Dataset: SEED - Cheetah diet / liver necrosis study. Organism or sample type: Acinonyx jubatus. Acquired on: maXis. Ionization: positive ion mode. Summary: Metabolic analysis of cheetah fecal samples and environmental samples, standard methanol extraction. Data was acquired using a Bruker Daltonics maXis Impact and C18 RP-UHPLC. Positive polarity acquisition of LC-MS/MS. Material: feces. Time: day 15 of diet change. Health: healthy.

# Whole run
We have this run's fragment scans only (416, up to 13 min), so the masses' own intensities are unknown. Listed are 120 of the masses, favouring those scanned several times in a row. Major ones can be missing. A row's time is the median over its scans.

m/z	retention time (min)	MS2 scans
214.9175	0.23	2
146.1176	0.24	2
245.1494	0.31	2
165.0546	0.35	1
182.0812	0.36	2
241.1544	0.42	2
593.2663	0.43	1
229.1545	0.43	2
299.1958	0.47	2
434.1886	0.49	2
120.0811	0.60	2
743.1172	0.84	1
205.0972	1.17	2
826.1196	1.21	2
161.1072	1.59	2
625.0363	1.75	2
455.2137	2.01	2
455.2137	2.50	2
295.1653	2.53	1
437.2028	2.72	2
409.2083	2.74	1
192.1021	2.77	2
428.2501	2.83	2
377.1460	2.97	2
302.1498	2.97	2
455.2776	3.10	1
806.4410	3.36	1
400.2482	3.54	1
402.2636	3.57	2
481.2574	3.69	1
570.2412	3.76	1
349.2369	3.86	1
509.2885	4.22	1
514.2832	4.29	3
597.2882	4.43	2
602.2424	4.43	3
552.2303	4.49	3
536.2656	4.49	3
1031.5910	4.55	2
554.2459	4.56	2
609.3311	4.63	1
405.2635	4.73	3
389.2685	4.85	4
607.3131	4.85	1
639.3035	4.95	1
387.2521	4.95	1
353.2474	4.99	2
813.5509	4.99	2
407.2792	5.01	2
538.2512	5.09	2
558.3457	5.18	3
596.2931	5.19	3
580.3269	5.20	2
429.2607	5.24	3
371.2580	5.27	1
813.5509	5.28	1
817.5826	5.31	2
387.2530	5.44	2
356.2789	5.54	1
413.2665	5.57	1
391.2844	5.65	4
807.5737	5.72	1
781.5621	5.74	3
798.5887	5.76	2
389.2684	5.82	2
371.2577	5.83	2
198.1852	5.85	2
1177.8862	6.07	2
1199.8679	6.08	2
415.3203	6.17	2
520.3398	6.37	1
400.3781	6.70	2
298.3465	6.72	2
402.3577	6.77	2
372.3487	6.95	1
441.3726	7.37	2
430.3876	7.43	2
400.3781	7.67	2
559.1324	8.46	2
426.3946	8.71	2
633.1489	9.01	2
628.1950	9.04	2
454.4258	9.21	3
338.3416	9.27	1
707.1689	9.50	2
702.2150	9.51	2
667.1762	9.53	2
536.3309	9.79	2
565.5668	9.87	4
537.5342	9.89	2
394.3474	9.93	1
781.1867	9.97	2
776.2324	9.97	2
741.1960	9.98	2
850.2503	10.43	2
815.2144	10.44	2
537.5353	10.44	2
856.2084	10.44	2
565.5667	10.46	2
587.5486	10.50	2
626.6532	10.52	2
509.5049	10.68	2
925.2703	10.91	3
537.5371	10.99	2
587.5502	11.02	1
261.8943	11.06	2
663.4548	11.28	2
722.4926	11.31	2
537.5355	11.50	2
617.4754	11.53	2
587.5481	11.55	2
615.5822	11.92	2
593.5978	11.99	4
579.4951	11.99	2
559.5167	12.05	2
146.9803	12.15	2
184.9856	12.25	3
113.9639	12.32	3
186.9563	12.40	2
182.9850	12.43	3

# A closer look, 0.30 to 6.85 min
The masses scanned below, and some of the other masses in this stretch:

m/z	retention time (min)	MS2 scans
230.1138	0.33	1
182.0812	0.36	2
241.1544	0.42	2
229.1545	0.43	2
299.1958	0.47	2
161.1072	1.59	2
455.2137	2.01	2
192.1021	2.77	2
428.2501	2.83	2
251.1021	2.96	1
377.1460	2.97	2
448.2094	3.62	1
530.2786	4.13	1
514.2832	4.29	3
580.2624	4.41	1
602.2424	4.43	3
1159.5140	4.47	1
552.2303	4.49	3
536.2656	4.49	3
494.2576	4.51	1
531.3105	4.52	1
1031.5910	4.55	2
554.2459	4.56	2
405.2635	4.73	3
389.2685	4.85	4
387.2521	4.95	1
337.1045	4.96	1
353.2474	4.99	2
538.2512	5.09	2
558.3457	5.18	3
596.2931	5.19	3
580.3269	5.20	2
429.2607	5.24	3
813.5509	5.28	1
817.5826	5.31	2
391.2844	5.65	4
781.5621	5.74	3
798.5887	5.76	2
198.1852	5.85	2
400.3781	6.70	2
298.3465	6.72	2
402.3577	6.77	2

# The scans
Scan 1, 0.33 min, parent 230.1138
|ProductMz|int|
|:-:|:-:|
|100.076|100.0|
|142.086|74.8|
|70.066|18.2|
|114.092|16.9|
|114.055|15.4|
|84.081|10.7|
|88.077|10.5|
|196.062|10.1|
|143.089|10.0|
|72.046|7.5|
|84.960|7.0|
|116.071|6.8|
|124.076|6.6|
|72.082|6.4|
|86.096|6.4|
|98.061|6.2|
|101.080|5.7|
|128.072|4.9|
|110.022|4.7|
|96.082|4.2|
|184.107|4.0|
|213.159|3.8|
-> The ion is C9H16N3O4+. (p = 0.91)

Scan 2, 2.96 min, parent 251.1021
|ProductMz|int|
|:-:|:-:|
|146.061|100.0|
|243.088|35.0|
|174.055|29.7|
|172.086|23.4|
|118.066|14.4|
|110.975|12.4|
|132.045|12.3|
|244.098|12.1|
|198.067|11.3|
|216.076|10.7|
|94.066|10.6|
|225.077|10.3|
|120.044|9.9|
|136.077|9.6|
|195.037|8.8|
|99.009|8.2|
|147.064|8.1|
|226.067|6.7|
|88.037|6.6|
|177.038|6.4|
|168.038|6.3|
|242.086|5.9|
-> Peaks explained: 174.055 C10H8NO2+, 146.061 C9H8NO+, 132.045 C8H6NO+, 120.044 C7H6NO+, 118.066 C8H8N+, 94.066 C6H8N+. Likely formula C12H14N2O4 ([M+H]+, ion C12H15N2O4+). (p = 0.98). Class: Organooxygen compounds.
Chance of each structure for C12H14N2O4 [M+H]+: 2-acetamido-4-(2-aminophenyl)-4-oxobutanoic acid, CC(=O)NC(CC(=O)c1ccccc1N)C(=O)O (18%); 4-(2-acetamidophenyl)-2-amino-4-oxobutanoic acid, CC(=O)Nc1ccccc1C(=O)CC(N)C(=O)O (4%); other (78%)

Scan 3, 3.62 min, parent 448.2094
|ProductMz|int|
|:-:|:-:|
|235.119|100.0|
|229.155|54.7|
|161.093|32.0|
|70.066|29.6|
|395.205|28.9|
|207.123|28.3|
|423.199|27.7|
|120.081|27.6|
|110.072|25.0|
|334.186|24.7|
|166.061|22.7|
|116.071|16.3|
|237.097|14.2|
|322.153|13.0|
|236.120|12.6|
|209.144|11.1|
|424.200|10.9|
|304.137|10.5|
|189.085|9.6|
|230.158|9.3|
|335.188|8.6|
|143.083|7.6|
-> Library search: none. Formula: undetermined. Low-mass fragments fit 161.093 C6H13N2O3+, 120.081 C8H10N+, 110.072 C5H8N3+. Possible markers: 120.081 (phenylalanine immonium), 110.072 (histidine immonium).

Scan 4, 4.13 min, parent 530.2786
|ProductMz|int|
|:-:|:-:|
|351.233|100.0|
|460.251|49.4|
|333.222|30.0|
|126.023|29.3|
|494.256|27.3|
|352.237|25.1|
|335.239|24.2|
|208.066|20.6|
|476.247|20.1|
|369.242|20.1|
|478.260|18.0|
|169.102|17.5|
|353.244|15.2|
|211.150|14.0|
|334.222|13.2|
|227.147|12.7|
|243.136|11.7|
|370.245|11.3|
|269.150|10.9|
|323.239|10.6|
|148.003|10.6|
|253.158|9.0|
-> Fragment formulas: 351.233 C24H31O2+, 333.222 C24H29O+. The ion is C26H44NO8S+. (p = 0.96). Class: Steroids and steroid derivatives.
Chance of each structure for C26H43NO8S [M+H]+: CC(C=CC(=O)NCCS(=O)(=O)O)C1CCC2C3C(O)C(O)C4CC(O)CCC4(C)C3CC(O)C12C (12%); CC(CCC(=O)NCCS(=O)(=O)O)C1CCC2C3C(OO)C=C4CC(O)CCC4(C)C3CC(O)C12C (in silico) (3%); other (85%)

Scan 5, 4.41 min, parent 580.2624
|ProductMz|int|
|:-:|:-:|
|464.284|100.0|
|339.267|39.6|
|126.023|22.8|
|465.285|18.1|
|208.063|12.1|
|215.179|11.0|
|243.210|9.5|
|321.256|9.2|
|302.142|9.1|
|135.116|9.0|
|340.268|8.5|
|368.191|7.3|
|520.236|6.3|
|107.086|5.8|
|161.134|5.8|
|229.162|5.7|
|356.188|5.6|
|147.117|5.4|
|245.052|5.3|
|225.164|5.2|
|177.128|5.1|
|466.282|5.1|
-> [M+H]+ of C26H45NO9S2: taurodeoxycholic acid 3-sulfate, CC(CCC(=O)NCCS(=O)(=O)O)C1CCC2C3CCC4CC(OS(=O)(=O)O)CCC4(C)C3CC(O)C12C, or an isomer much like it. (p = 0.92). Class: Steroids and steroid derivatives.
Chance of each structure for C26H45NO9S2 [M+H]+: taurodeoxycholic acid 3-sulfate, CC(CCC(=O)NCCS(=O)(=O)O)C1CCC2C3CCC4CC(OS(=O)(=O)O)CCC4(C)C3CC(O)C12C (35%); Taurochenodeoxycholic acid 3-sulfate, CC(CCC(=O)NCCS(=O)(=O)O)C1CCC2C3C(O)CC4CC(OS(=O)(=O)O)CCC4(C)C3CCC12C (3%); other (62%)

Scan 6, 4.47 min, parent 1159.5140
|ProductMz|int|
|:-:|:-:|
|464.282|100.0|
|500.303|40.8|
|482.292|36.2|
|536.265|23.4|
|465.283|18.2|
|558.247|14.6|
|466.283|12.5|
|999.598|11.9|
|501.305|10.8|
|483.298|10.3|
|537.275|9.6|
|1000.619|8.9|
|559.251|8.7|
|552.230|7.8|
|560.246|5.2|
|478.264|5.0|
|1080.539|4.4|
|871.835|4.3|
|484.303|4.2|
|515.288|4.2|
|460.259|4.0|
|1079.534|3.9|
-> Elutes with scan 5, and together they fit one molecule, C26H45NO9S2, as [M+H]+ there and [2M+H]+ here. From this scan alone: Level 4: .

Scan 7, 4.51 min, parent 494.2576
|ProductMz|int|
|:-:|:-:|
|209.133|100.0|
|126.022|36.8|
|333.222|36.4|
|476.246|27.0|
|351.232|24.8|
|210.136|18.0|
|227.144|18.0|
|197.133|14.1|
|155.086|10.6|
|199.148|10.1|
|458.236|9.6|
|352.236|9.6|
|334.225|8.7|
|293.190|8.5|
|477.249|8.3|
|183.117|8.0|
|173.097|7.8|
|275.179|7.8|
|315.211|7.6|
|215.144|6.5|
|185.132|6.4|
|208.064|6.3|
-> The ion is C26H40NO6S+. (p = 0.97). Class: Steroids and steroid derivatives.
Chance of each structure: CC(CCC(=O)NCCS(=O)(=O)O)C1CCC2C3C(O)CC4=CC(=O)CCC4(C)C3CC(O)C12C as [M+H-H2O]+ (in silico) (12%); CC(CCC(=O)NCCS(=O)(=O)O)C1CCC2C3C=CC4=CC(=O)CCC4(C)C3CC(O)C12C as [M+H]+ (in silico) (9%); other (79%)

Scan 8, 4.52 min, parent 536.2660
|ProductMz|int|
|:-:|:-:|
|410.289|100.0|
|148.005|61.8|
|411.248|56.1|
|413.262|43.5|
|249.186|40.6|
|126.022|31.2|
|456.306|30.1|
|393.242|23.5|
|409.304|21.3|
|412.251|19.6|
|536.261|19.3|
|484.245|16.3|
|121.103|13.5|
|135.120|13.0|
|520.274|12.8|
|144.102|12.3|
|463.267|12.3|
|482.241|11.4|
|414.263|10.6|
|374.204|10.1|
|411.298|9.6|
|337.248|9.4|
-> Fragment formulas: 463.267 C24H40NaO7+, 148.005 C2H7NNaO3S+, 144.102 C7H14NO2+, 126.022 C2H8NO3S+. Best ion formula, uncertain: C26H43NNaO7S+.

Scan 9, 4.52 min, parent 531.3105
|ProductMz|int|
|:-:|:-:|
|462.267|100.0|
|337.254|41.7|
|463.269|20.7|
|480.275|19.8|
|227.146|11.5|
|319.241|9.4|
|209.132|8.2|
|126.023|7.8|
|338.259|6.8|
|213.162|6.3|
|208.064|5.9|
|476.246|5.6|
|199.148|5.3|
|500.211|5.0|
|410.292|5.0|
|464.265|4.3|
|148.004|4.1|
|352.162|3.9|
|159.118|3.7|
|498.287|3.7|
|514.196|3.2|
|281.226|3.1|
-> Best ion formula, uncertain: C26H47N2O7S+. This ion alone may not settle the call.

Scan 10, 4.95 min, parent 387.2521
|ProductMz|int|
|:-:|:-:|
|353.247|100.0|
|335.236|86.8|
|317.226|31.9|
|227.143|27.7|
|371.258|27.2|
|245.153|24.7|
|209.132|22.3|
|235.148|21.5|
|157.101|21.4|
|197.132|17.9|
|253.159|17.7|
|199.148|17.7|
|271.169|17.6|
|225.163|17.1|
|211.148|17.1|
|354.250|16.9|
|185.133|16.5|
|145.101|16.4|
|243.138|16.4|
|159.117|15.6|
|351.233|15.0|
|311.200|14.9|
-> Level 3: related to the [M+H-2H2O]+ ion of 3alpha,6beta,7beta,12alpha-Tetrahydroxy-5beta-cholan-24-oic Acid, CC(CCC(=O)O)C1CCC2C3C(O)C(O)C4CC(O)CCC4(C)C3CC(O)C12C, with -H2 (-2.0157 Da). That gives C24H35O4+. Treat the relationship as a lead only.

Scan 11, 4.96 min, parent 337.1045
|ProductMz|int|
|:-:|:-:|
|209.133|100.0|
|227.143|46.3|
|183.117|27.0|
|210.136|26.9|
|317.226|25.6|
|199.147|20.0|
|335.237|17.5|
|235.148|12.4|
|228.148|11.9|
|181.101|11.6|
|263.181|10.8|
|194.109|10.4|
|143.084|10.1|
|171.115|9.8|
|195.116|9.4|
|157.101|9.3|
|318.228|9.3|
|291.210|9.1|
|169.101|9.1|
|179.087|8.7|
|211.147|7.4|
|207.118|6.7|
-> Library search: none. Formula: undetermined. Low-mass fragments fit 169.101 C13H13+, 157.101 C12H13+.

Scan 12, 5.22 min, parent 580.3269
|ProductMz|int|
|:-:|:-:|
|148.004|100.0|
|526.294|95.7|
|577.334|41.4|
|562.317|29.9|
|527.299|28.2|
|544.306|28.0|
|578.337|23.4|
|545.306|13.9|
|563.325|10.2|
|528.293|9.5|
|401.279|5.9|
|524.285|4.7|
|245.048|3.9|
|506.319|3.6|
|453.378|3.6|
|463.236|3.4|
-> Likely formula C29H51NO7S ([M+Na]+, ion C29H51NNaO7S+). (p = 0.96) Class: Steroids and steroid derivatives.

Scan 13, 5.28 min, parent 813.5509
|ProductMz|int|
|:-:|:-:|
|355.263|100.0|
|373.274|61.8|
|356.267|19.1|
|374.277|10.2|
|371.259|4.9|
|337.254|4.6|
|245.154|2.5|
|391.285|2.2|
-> Best ion formula, uncertain: C48H77O10+. This ion alone may not settle the call. (p = 0.58)

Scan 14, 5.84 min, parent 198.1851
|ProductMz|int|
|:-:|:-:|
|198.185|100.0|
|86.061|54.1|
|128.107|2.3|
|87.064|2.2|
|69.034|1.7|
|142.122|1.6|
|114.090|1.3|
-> Likely formula C12H23NO ([M+H]+, ion C12H24NO+). (p = 0.99).
Chance of each structure for C12H23NO [M+H]+: N-Octyl-2-pyrrolidone, CCCCCCCCN1CCCC1=O (24%); other (76%)

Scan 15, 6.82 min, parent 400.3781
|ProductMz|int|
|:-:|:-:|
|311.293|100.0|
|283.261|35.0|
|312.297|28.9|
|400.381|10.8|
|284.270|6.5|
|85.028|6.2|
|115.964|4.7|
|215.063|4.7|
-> Best ion formula, uncertain: C24H50NO3+.

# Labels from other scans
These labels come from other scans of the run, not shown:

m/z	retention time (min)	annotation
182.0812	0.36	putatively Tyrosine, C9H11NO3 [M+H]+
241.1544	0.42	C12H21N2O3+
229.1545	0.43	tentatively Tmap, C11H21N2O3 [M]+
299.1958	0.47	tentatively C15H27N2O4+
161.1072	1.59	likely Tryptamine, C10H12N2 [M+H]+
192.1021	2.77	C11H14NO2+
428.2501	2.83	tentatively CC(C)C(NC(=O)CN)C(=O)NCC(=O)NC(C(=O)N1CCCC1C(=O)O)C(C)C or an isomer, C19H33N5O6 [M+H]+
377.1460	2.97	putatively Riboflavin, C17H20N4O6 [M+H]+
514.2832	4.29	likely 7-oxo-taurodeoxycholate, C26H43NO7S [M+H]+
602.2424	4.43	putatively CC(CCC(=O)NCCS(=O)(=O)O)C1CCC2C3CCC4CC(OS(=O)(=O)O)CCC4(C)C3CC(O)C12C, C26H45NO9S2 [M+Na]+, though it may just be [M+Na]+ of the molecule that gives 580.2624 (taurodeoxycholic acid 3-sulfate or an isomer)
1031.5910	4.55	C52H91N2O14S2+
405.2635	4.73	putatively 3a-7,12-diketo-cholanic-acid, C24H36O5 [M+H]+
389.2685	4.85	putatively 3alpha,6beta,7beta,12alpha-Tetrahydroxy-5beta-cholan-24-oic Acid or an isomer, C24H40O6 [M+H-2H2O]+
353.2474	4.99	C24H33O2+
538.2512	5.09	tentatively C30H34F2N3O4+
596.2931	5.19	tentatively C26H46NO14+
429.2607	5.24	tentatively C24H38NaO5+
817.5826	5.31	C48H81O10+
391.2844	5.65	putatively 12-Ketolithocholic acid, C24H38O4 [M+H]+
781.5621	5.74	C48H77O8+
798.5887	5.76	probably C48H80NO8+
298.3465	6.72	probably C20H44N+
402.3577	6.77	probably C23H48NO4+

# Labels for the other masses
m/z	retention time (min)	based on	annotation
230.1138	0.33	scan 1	C9H16N3O4+
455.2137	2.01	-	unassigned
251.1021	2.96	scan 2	probably C12H14N2O4 [M+H]+
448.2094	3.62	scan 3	unassigned
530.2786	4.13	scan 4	C26H44NO8S+
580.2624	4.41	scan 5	taurodeoxycholic acid 3-sulfate or an isomer, C26H45NO9S2 [M+H]+
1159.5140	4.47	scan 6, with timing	probably [2M+H]+ of the molecule that gives 580.2624 (taurodeoxycholic acid 3-sulfate or an isomer)
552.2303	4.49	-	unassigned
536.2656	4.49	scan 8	tentatively C26H43NNaO7S+
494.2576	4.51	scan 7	C26H40NO6S+
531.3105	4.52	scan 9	tentatively C26H47N2O7S+
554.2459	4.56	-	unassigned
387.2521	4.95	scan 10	C24H35O4+
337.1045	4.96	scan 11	unassigned
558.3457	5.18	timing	probably [M+H]+ of the molecule that gives 580.3269 (C29H51NO7S)
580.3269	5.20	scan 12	probably C29H51NO7S [M+Na]+
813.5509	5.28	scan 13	tentatively C48H77O10+
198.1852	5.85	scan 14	probably C12H23NO [M+H]+
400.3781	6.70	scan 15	tentatively C24H50NO3+

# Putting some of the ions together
- At 4.41 min, 2 masses probably come from one molecule, taurodeoxycholic acid 3-sulfate or an isomer (C26H45NO9S2): 580.2624 [M+H]+ and 1159.5140 [2M+H]+.
- At 5.20 min, 2 masses probably come from one molecule, C29H51NO7S: 580.3269 [M+Na]+ and 558.3457 [M+H]+.